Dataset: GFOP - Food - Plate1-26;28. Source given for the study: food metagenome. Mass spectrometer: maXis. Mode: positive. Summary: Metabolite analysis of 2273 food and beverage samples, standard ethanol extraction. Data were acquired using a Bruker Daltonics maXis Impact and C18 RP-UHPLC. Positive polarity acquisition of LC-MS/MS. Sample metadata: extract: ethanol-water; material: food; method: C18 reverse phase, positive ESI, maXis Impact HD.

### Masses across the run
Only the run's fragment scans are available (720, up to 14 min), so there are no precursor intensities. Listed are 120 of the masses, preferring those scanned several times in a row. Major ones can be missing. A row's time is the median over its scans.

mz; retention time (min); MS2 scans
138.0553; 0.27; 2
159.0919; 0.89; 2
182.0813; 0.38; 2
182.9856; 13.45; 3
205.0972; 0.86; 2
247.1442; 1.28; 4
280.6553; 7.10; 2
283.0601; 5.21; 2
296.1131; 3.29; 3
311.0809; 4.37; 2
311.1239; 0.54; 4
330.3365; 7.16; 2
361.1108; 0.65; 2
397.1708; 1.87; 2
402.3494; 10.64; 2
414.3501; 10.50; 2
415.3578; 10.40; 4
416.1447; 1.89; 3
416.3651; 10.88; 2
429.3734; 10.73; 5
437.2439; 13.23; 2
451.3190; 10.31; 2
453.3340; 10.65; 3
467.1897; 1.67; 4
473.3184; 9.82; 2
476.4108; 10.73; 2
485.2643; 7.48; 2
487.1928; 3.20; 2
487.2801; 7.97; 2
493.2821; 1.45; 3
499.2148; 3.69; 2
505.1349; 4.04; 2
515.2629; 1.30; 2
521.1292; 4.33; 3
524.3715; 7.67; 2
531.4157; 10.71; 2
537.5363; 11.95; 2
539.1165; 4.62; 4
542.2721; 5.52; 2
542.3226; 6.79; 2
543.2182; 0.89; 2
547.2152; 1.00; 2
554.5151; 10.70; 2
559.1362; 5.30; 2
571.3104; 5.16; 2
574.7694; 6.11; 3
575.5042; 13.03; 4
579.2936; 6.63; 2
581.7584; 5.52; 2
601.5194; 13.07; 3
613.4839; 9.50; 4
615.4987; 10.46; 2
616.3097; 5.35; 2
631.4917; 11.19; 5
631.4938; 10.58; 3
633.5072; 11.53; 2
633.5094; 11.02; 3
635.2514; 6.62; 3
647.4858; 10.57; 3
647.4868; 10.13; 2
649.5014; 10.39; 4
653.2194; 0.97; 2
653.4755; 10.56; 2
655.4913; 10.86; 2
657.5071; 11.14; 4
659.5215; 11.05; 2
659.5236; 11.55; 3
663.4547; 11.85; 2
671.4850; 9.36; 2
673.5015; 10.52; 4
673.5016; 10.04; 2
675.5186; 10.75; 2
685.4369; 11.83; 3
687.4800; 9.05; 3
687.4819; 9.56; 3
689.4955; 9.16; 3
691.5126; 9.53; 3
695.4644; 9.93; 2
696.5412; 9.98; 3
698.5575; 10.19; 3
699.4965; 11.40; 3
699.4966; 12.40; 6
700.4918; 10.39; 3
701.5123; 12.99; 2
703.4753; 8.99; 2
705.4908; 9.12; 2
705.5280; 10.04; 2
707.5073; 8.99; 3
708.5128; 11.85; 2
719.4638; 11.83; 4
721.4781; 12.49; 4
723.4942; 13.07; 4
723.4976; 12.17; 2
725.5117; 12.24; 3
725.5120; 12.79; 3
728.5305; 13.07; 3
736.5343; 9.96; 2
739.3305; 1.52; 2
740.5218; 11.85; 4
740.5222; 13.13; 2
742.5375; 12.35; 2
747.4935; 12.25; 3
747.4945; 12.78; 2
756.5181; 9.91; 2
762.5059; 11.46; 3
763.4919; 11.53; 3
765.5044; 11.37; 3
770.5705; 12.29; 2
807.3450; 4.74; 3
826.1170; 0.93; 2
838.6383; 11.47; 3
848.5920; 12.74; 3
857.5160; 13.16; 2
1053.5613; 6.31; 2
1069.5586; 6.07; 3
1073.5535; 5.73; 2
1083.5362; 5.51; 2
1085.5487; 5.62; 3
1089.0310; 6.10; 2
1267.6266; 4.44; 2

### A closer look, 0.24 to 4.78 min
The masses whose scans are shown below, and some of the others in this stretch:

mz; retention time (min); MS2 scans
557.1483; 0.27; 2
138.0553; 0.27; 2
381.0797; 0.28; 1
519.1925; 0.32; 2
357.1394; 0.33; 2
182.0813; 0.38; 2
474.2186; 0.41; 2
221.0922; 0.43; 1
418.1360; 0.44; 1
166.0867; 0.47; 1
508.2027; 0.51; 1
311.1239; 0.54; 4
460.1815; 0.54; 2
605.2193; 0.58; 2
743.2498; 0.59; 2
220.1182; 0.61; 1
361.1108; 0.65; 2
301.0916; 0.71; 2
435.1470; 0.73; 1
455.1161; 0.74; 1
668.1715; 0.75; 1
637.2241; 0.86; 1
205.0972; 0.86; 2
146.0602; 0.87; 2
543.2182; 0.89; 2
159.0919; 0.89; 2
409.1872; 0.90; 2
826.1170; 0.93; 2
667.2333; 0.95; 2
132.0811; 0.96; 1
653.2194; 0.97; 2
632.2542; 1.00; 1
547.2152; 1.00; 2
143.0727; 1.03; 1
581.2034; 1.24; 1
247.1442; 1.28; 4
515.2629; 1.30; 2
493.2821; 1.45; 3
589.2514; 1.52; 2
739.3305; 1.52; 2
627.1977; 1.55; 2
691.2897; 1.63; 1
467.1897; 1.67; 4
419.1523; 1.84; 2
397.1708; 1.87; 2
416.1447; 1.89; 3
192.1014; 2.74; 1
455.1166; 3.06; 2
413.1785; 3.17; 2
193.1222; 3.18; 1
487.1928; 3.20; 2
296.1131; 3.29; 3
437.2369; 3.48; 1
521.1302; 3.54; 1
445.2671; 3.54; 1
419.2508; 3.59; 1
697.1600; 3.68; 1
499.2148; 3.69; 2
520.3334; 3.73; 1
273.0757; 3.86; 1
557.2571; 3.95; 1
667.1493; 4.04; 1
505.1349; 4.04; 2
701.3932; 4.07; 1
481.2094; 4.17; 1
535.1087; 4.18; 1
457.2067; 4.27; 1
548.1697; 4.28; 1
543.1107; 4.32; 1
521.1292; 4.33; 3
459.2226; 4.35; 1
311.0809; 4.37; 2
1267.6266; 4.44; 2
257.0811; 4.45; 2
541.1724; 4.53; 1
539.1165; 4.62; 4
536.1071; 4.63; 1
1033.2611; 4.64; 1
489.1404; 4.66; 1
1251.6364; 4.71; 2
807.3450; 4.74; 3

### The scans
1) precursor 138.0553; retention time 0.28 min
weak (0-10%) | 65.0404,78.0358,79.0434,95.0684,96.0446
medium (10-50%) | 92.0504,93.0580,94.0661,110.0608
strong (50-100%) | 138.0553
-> Ion formula C7H8NO2+; adduct and structure open. Class: Pyridines and derivatives. A better scan would help confirm this.
Peak formulas, by exact mass: 138.0553: C7H8NO2+ precursor; 110.0608: C6H8NO+ (CO lost); 96.0446: C5H6NO+ (C2H2O lost); 94.0661: C6H8N+ (CO2 lost); 93.0580: C6H7N+•; 92.0504: C6H6N+ (CH2O2 lost)

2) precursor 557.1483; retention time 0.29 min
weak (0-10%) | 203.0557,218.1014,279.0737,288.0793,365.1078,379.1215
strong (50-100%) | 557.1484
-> Ion formula C19H34KO16+; adduct and structure open. This ion alone may not settle the call.

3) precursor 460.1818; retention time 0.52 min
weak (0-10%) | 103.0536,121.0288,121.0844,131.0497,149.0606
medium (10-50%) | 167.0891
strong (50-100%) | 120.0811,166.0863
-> Ion formula C20H30NO11+; adduct and structure open.
Peak formulas, by exact mass: 166.0863: C9H12NO2+; 149.0606: C9H9O2+; 131.0497: C9H7O+; 120.0811: C8H10N+

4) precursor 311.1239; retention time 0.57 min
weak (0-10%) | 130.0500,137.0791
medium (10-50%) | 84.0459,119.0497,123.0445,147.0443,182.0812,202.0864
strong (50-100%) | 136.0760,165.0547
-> Glutamyltyrosine, C14H18N2O6, [M+H]+, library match (level 2). SMILES NC(CCC(O)=NC(Cc1ccc(O)cc1)C(=O)O)C(=O)O.
Peak formulas, by exact mass: 202.0864: C12H12NO2+; 182.0812: C9H12NO3+; 165.0547: C9H9O3+; 147.0443: C9H7O2+; 136.0760: C8H10NO+ tyrosine immonium; 130.0500: C5H8NO3+; 123.0445: C7H7O2+; 119.0497: C8H7O+

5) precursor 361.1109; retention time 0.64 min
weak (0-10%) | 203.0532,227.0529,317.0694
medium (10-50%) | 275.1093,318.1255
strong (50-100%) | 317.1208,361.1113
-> Ion C13H22NaO10+, likely [M+Na]+ of C13H22O10; structure open.
Peak formulas, by exact mass: 361.1113: C13H22NaO10+ precursor; 317.1208: C12H22NaO8+ (CO2 lost); 227.0529: C8H12NaO6+; 203.0532: C6H12NaO6+

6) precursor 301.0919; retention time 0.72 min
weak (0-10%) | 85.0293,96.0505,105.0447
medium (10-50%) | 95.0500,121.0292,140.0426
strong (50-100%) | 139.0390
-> Ion C13H17O8+, likely [M+H]+ of C13H16O8; structure open. Class: Organooxygen compounds.
Chance of each structure for C13H16O8 [M+H]+: 10% Benzoic acid + 1O, O-Hex, O=C(O)c1ccc(OC2OC(CO)C(O)C(O)C2O)cc1; 9% 1-(4-Hydroxybenzoyl)glucose, O=C(OC1OC(CO)C(O)C(O)C1O)c1ccc(O)cc1; 81% not listed
Peak formulas, by exact mass: 139.0390: C7H7O3+; 121.0292: C7H5O2+; 95.0500: C6H7O+

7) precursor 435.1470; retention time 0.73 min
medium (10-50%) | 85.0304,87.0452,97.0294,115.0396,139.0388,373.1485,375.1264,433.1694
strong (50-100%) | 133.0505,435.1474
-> Ion C16H28NaO12+, likely [M+Na]+ of C16H28O12; structure open. A better scan would help confirm this.
Peak formulas, by exact mass: 435.1474: C16H28NaO12+ precursor; 375.1264: C14H24NaO10+ (C2H4O2 lost); 373.1485: C15H26NaO9+ (CH2O3 lost); 139.0388: C7H7O3+; 133.0505: C5H9O4+; 115.0396: C5H7O3+; 97.0294: C5H5O2+; 87.0452: C4H7O2+

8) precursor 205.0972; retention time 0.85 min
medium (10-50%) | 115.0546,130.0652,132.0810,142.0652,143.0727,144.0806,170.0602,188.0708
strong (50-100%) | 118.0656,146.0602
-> Tryptophan, C11H12N2O2, [M+H]+, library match (level 2). SMILES NC(Cc1c[nH]c2ccccc12)C(=O)O.
Peak formulas, by exact mass: 188.0708: C11H10NO2+ (NH3 lost); 170.0602: C11H8NO+ (H2O + NH3 lost); 146.0602: C9H8NO+ (C2H5NO lost); 144.0806: C10H10N+ (CH3NO2 lost); 143.0727: C10H9N+•; 142.0652: C10H8N+ (CH5NO2 lost); 132.0810: C9H10N+ (C2H3NO2 lost); 130.0652: C9H8N+ indolylmethyl (quinolinium); 118.0656: C8H8N+ (C3H5NO2 lost); 115.0546: C9H7+ (C2H6N2O2 lost)

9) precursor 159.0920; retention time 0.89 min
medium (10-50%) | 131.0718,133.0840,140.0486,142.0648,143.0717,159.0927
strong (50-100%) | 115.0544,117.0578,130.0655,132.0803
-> Ion C10H11N2+, likely [M+H]+ of C10H10N2; structure open.
Chance of each structure for C10H10N2 [M+H]+: 39% 1,2,3,4-tetrahydropyrrolo[2,3-b]indole, c1ccc2c3c([nH]c2c1)NCC3; 10% 3-(aziridin-2-yl)-1H-indole, c1ccc2c(C3CN3)c[nH]c2c1; 6% 2-(1H-indol-3-yl)ethanimine, N=CCc1c[nH]c2ccccc12; 45% not listed
Peak formulas, by exact mass: 159.0927: C10H11N2+ precursor; 142.0648: C10H8N+ (NH3 lost); 132.0803: C9H10N+ (HCN lost); 130.0655: C9H8N+ (CH3N lost); 117.0578: C8H7N+•; 115.0544: C9H7+ (CH4N2 lost)

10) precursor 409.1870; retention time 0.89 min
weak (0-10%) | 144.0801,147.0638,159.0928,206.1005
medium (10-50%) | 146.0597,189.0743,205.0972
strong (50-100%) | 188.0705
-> Appears at about the same time as scan 8, and together they fit one molecule, C11H12N2O2, as [M+H]+ there and [2M+H]+ here. So this ion is probably C22H25N4O4+.
Peak formulas, by exact mass: 205.0972: C11H13N2O2+; 188.0705: C11H10NO2+; 159.0928: C10H11N2+; 146.0597: C9H8NO+; 144.0801: C10H10N+

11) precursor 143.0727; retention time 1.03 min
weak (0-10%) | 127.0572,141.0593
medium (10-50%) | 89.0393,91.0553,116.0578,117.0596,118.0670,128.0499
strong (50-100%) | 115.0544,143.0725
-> Fragments with one fitting formula: 128.0499 C9H6N+, 115.0544 C9H7+, 89.0393 C7H5+.

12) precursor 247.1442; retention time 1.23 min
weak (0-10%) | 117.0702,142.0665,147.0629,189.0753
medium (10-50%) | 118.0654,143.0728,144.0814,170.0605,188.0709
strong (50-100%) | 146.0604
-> Ion formula C14H19N2O2+; adduct and structure open. Class: Carboxylic acids and derivatives.
Peak formulas, by exact mass: 188.0709: C11H10NO2+ (C3H9N lost); 170.0605: C11H8NO+; 146.0604: C9H8NO+; 144.0814: C10H10N+; 143.0728: C10H9N+•; 118.0654: C8H8N+

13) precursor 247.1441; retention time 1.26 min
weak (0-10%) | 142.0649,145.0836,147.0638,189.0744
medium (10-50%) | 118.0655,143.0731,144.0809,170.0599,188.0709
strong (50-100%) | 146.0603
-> Ion formula C14H19N2O2+; adduct and structure open.
Peak formulas, by exact mass: 188.0709: C11H10NO2+ (C3H9N lost); 170.0599: C11H8NO+; 146.0603: C9H8NO+; 144.0809: C10H10N+; 143.0731: C10H9N+•; 142.0649: C10H8N+; 118.0655: C8H8N+

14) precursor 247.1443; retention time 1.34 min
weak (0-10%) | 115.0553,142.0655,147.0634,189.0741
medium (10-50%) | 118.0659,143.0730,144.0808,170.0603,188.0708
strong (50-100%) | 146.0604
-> Ion formula C14H19N2O2+; adduct and structure open.
Peak formulas, by exact mass: 188.0708: C11H10NO2+ (C3H9N lost); 170.0603: C11H8NO+; 146.0604: C9H8NO+; 144.0808: C10H10N+; 143.0730: C10H9N+•; 142.0655: C10H8N+; 118.0659: C8H8N+

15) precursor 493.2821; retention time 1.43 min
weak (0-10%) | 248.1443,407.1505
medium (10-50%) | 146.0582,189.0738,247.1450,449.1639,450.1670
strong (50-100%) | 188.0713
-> Ion formula C28H37N4O4+; adduct and structure open.
Peak formulas, by exact mass: 248.1443: C18H18N+; 247.1450: C14H19N2O2+; 188.0713: C11H10NO2+

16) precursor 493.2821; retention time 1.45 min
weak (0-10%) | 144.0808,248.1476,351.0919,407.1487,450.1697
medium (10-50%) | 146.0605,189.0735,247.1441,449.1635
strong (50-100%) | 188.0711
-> Ion formula C28H37N4O4+; adduct and structure open.
Peak formulas, by exact mass: 247.1441: C14H19N2O2+; 188.0711: C11H10NO2+; 146.0605: C9H8NO+

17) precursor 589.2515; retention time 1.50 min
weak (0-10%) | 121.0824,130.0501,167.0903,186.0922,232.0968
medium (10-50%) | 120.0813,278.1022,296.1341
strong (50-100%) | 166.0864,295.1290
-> Ion formula C28H37N4O10+; adduct and structure open.
Peak formulas, by exact mass: 295.1290: C14H19N2O5+; 278.1022: C14H16NO5+; 232.0968: C13H14NO3+; 166.0864: C9H12NO2+; 130.0501: C5H8NO3+; 120.0813: C8H10N+

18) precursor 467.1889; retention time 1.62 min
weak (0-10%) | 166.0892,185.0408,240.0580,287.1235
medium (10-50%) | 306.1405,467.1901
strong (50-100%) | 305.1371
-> Ion C21H32NaO10+, likely [M+Na]+ of C21H32O10; structure open.
Peak formulas, by exact mass: 467.1901: C21H32NaO10+ precursor; 305.1371: C15H22NaO5+

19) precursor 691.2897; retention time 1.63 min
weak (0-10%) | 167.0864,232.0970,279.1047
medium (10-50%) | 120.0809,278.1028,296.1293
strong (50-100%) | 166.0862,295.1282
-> Fragments with one fitting formula: 167.0864 C13H11+, 120.0809 C8H10N+.

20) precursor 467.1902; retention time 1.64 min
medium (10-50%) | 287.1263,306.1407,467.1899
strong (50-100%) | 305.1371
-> Ion C21H32NaO10+, likely [M+Na]+ of C21H32O10; structure open.
Peak formulas, by exact mass: 467.1899: C21H32NaO10+ precursor; 305.1371: C15H22NaO5+; 287.1263: C15H20NaO4+

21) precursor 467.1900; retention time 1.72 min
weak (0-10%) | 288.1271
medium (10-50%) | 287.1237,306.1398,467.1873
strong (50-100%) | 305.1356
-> Ion C21H32NaO10+, likely [M+Na]+ of C21H32O10; structure open.
Peak formulas, by exact mass: 467.1873: C21H32NaO10+ precursor; 305.1356: C15H22NaO5+

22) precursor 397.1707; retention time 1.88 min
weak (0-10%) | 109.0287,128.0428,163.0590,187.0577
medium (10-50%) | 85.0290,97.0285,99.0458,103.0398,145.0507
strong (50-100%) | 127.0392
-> Ion C16H29O11+, likely [M+H]+ of C16H28O11; structure open.
Peak formulas, by exact mass: 145.0507: C6H9O4+; 127.0392: C6H7O3+; 109.0287: C6H5O2+; 103.0398: C4H7O3+; 97.0285: C5H5O2+; 85.0290: C4H5O2+

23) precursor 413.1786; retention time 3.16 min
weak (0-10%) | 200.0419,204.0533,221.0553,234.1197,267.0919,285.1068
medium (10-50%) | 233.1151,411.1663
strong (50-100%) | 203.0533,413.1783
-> Ion C18H30NaO9+, likely [M+Na]+ of C18H30O9; structure open. A better scan would help confirm this.
Peak formulas, by exact mass: 413.1783: C18H30NaO9+ precursor; 233.1151: C12H18NaO3+; 203.0533: C6H12NaO6+

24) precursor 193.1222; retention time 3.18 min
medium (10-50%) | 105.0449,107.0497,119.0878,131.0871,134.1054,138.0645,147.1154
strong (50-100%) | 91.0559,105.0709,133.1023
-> Best ion formula, uncertain: C12H17O2+. This spectrum alone may not be enough to confirm it.
Chance of each structure for C12H18O3 [M+H-H2O]+: 16% Jasmonic acid, CCC=CCC1C(=O)CCC1CC(=O)O; 3% C=C1C2CCC(C=O)(C1(C)C)C2(O)OC; 81% not listed
Peak formulas, by exact mass: 133.1023: C10H13+ (C2H4O2 lost); 107.0497: C7H7O+ (C5H10O lost); 105.0709: C8H9+ (C4H8O2 lost)

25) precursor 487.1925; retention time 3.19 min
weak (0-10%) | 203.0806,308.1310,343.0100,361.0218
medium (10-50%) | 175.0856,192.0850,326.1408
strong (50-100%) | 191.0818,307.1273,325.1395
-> Ion C21H31N2O11+, likely [M+H]+ of C21H30N2O11; structure open. Class: Diazanaphthalenes.
Peak formulas, by exact mass: 325.1395: C15H21N2O6+; 191.0818: C10H11N2O2+

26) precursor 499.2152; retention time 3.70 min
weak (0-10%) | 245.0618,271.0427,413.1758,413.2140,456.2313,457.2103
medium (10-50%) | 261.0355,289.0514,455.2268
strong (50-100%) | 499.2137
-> Best ion formula, uncertain: C22H36NaO11+.

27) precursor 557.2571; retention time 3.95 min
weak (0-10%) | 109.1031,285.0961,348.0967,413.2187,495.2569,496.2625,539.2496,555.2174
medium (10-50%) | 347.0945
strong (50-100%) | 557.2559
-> Best ion formula, uncertain: C25H42NaO12+.
Peak formulas, by exact mass: 557.2559: C25H42NaO12+ precursor; 495.2569: C24H40NaO9+ (CH2O3 lost); 413.2187: C21H33O8+; 347.0945: C12H20NaO10+; 285.0961: C11H18NaO7+

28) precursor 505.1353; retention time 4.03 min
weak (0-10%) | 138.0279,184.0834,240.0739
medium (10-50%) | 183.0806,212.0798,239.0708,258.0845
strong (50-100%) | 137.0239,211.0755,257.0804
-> Ion formula C24H25O12+; adduct and structure open.
Peak formulas, by exact mass: 257.0804: C15H13O4+; 239.0708: C15H11O3+; 211.0755: C14H11O2+; 183.0806: C13H11O+; 137.0239: C7H5O3+

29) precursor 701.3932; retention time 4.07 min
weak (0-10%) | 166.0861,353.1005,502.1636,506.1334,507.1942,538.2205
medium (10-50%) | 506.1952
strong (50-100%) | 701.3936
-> Best ion formula, uncertain: C30H62NaO16+. This ion alone may not settle the call.

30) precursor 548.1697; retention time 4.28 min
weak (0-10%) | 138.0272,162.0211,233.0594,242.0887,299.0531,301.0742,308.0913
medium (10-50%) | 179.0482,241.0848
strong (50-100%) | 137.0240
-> Ion C25H30N3O9S+, likely [M+H]+ of C25H29N3O9S; structure open.
Peak formulas, by exact mass: 301.0742: C13H17O6S+; 299.0531: C20H11OS+; 241.0848: C13H11N3O2+•; 137.0240: C7H5O3+

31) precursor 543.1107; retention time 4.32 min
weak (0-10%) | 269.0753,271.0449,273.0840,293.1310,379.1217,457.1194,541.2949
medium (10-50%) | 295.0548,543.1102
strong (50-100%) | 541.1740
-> Ion formula C24H24NaO13+; adduct and structure open. This ion alone may not settle the call. Much of the strong signal is not assigned to this ion.

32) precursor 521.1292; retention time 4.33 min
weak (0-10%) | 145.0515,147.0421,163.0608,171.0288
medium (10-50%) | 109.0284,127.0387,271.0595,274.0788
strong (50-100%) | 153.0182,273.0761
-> Ion formula C24H25O13+; adduct and structure open.
Peak formulas, by exact mass: 273.0761: C15H13O5+; 171.0288: C7H7O5+; 163.0608: C6H11O5+; 153.0182: C7H5O4+; 127.0387: C6H7O3+; 109.0284: C6H5O2+

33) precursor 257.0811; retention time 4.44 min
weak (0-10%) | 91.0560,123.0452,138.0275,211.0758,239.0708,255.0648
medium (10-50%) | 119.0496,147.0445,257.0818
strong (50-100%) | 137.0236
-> Likely isoliquiritigenin, O=C(C=Cc1ccc(O)cc1)c1ccc(O)cc1O or a close isomer (C15H12O4, [M+H]+). Class: Linear 1,3-diarylpropanoids.
Chance of each structure for C15H12O4 [M+H]+: 21% isoliquiritigenin, O=C(C=Cc1ccc(O)cc1)c1ccc(O)cc1O; 12% Liquiritigenin, O=C1CC(c2ccc(O)cc2)Oc2cc(O)ccc21; 67% not listed
Peak formulas, by exact mass: 257.0818: C15H13O4+ precursor; 147.0445: C9H7O2+; 137.0236: C7H5O3+; 119.0496: C8H7O+

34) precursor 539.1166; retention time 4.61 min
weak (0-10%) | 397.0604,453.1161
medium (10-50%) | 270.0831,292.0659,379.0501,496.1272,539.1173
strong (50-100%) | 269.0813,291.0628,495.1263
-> [M+Na]+ of C25H24O12; a weak lead is 6'-Malonyl Ononin, COc1ccc(-c2coc3cc(OC4OC(COC(=O)CC(=O)O)C(O)C(O)C4O)ccc3c2=O)cc1 or something close to it. Class: Isoflavonoids.
Peak formulas, by exact mass: 539.1173: C25H24NaO12+ precursor; 495.1263: C24H24NaO10+ (CO2 lost); 453.1161: C22H22NaO9+ (C3H2O3 lost); 291.0628: C16H12NaO4+; 269.0813: C16H13O4+

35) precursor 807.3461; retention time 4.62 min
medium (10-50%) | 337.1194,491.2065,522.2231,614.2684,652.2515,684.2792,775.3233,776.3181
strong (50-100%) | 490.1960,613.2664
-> Ion C41H51N4O13+, likely [M+H]+ of C41H50N4O13; structure open. Class: Tetrapyrroles and derivatives.
Chance of each structure for C41H50N4O13 [M+H]+: 50% C=CC1=C(C)C(Cc2[nH]c(C3c4[nH]c(Cc5[nH]c(C=O)c(C)c5CCOC5OC(CO)C(O)C(O)C5O)c(C)c4C(=O)C3C(=O)OC)c(CCC(=O)O)c2C)NC1=O; 50% not listed
Peak formulas, by exact mass: 652.2515: C33H38N3O11+; 522.2231: C28H32N3O7+; 491.2065: C29H31O7+; 490.1960: C24H30N2O9+•; 337.1194: C19H17N2O4+

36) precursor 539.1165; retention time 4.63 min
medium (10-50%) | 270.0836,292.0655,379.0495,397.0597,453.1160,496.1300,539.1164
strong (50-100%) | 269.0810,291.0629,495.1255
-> [M+Na]+ of C25H24O12; a weak lead is 6'-Malonyl Ononin, COc1ccc(-c2coc3cc(OC4OC(COC(=O)CC(=O)O)C(O)C(O)C4O)ccc3c2=O)cc1 or something close to it.
Peak formulas, by exact mass: 539.1164: C25H24NaO12+ precursor; 495.1255: C24H24NaO10+ (CO2 lost); 453.1160: C22H22NaO9+ (C3H2O3 lost); 291.0629: C16H12NaO4+; 269.0810: C16H13O4+

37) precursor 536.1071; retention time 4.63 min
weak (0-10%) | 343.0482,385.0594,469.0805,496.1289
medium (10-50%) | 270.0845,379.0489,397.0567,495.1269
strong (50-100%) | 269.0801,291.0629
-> Candidate ion formulas, none certain: C24H23KN3O9+, score 0.08.

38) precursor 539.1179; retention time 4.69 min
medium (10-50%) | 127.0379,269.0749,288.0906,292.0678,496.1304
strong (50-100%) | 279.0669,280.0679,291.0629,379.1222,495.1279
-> Best ion formula, uncertain: C25H24NaO12+. A better scan would help confirm this.

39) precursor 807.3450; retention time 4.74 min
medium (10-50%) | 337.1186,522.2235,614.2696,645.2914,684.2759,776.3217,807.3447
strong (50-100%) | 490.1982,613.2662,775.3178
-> [M+H]+ of C41H50N4O13; a weak lead is C=CC1=C(C)C(Cc2[nH]c(C3c4[nH]c(Cc5[nH]c(C=O)c(C)c5CCOC5OC(CO)C(O)C(O)C5O)c(C)c4C(=O)C3C(=O)OC)c(CCC(=O)O)c2C)NC1=O or something close to it.
Peak formulas, by exact mass: 807.3447: C41H51N4O13+ precursor; 775.3178: C40H47N4O12+ (CH4O lost); 684.2759: C34H42N3O12+; 522.2235: C28H32N3O7+; 490.1982: C27H28N3O6+; 337.1186: C19H17N2O4+

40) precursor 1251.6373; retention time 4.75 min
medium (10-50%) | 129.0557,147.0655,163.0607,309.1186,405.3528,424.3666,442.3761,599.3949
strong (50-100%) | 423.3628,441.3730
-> [M+H]+ of C60H98O27; a weak lead is CC1OC(OC2C(OC3C(OC4C(O)C(C(=O)O)OC(OC5CCC6(C)C(CCC7(C)C6CC=C6C8CC(C)(C)CCC8(CO)C(O)CC67C)C5(C)C)C4OC4OC(CO)C(O)C(O)C4O)OC(CO)C(O)C3O)OC(C)C(O)C2O)C(O)C(O)C1O or something close to it.
Peak formulas, by exact mass: 441.3730: C30H49O2+; 423.3628: C30H47O+; 405.3528: C30H45+; 309.1186: C12H21O9+; 163.0607: C6H11O5+; 147.0655: C6H11O4+; 129.0557: C6H9O3+

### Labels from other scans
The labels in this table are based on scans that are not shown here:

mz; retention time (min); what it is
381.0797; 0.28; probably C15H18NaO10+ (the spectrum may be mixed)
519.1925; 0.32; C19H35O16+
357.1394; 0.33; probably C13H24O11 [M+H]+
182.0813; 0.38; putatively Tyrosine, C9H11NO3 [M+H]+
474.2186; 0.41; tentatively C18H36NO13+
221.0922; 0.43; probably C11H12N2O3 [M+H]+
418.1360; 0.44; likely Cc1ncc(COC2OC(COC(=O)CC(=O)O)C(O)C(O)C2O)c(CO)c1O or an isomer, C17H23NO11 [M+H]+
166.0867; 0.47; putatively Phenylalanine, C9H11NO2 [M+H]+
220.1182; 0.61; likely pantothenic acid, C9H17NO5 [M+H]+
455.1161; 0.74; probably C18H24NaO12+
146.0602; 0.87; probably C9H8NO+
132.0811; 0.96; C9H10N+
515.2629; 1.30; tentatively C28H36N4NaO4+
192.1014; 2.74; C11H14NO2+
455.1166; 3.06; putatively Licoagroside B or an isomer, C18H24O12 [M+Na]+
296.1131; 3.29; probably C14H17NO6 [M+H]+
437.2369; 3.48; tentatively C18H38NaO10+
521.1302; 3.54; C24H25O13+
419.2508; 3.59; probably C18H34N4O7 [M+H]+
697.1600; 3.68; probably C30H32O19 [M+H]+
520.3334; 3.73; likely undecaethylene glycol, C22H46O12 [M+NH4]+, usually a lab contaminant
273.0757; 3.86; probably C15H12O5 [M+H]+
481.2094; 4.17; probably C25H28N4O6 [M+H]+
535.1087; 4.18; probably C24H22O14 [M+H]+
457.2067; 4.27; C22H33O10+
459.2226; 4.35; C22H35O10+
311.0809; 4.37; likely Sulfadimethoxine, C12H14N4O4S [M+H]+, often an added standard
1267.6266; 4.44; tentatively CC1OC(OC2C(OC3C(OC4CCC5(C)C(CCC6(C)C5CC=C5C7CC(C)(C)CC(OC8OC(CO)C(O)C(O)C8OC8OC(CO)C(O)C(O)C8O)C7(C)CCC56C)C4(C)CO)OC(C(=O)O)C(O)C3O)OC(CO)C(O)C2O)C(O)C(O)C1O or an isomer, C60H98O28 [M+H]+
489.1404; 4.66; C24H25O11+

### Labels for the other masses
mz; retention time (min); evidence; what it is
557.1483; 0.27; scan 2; probably C19H34KO16+
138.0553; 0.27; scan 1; probably C7H8NO2+
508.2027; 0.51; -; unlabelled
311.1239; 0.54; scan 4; putatively Glutamyltyrosine, C14H18N2O6 [M+H]+
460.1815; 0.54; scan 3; C20H30NO11+
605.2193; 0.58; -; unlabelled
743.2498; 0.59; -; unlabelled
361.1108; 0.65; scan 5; probably C13H22O10 [M+Na]+
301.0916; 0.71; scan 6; probably C13H16O8 [M+H]+
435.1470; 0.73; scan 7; probably C16H28O12 [M+Na]+
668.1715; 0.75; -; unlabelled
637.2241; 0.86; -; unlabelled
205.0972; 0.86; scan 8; putatively Tryptophan, C11H12N2O2 [M+H]+
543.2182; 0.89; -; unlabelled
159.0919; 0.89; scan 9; probably C10H10N2 [M+H]+
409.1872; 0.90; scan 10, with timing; probably [2M+H]+ of the molecule that gives 205.0972 (putatively Tryptophan)
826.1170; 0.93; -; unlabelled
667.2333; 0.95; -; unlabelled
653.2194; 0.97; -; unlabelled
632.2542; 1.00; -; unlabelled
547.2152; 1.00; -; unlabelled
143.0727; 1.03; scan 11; unlabelled
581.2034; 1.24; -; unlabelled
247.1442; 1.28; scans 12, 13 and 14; C14H19N2O2+
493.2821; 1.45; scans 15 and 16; C28H37N4O4+
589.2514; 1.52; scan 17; C28H37N4O10+
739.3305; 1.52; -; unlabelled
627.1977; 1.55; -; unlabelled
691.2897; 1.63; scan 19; unlabelled
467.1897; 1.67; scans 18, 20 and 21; probably C21H32O10 [M+Na]+
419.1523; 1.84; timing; probably [M+Na]+ of the molecule that gives 397.1708 (C16H28O11)
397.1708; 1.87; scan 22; probably C16H28O11 [M+H]+
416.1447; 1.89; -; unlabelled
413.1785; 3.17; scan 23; probably C18H30O9 [M+Na]+
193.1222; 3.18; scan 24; tentatively C12H17O2+
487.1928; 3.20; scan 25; probably C21H30N2O11 [M+H]+
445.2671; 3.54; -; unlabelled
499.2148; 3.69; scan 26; tentatively C22H36NaO11+
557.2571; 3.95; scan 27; tentatively C25H42NaO12+
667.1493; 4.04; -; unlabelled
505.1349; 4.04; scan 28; C24H25O12+
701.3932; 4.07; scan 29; tentatively C30H62NaO16+
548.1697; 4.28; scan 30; probably C25H29N3O9S [M+H]+
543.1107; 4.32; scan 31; probably C24H24NaO13+ (the spectrum may be mixed)
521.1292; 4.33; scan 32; C24H25O13+
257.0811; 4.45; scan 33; likely isoliquiritigenin or an isomer, C15H12O4 [M+H]+
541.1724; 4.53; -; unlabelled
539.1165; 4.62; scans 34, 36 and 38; tentatively 6'-Malonyl Ononin or an isomer, C25H24O12 [M+Na]+
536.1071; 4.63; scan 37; unlabelled
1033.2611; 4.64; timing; probably [2M+H]+ of the molecule that gives 539.1165 (tentatively 6'-Malonyl Ononin or an isomer)
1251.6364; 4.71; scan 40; tentatively CC1OC(OC2C(OC3C(OC4C(O)C(C(=O)O)OC(OC5CCC6(C)C(CCC7(C)C6CC=C6C8CC(C)(C)CCC8(CO)C(O)CC67C)C5(C)C)C4OC4OC(CO)C(O)C(O)C4O)OC(CO)C(O)C3O)OC(C)C(O)C2O)C(O)C(O)C1O or an isomer, C60H98O27 [M+H]+
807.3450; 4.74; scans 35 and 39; tentatively C=CC1=C(C)C(Cc2[nH]c(C3c4[nH]c(Cc5[nH]c(C=O)c(C)c5CCOC5OC(CO)C(O)C(O)C5O)c(C)c4C(=O)C3C(=O)OC)c(CCC(=O)O)c2C)NC1=O or an isomer, C41H50N4O13 [M+H]+

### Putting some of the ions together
- At 0.86 min, 2 masses probably come from one molecule, putatively Tryptophan (C11H12N2O2): 205.0972 [M+H]+ and 409.1872 [2M+H]+.
- At 1.87 min, 2 masses probably come from one molecule, C16H28O11: 397.1708 [M+H]+ and 419.1523 [M+Na]+.
- At 4.62 min, 2 masses probably come from one molecule, tentatively 6'-Malonyl Ononin or an isomer (C25H24O12): 539.1165 [M+Na]+ and 1033.2611 [2M+H]+.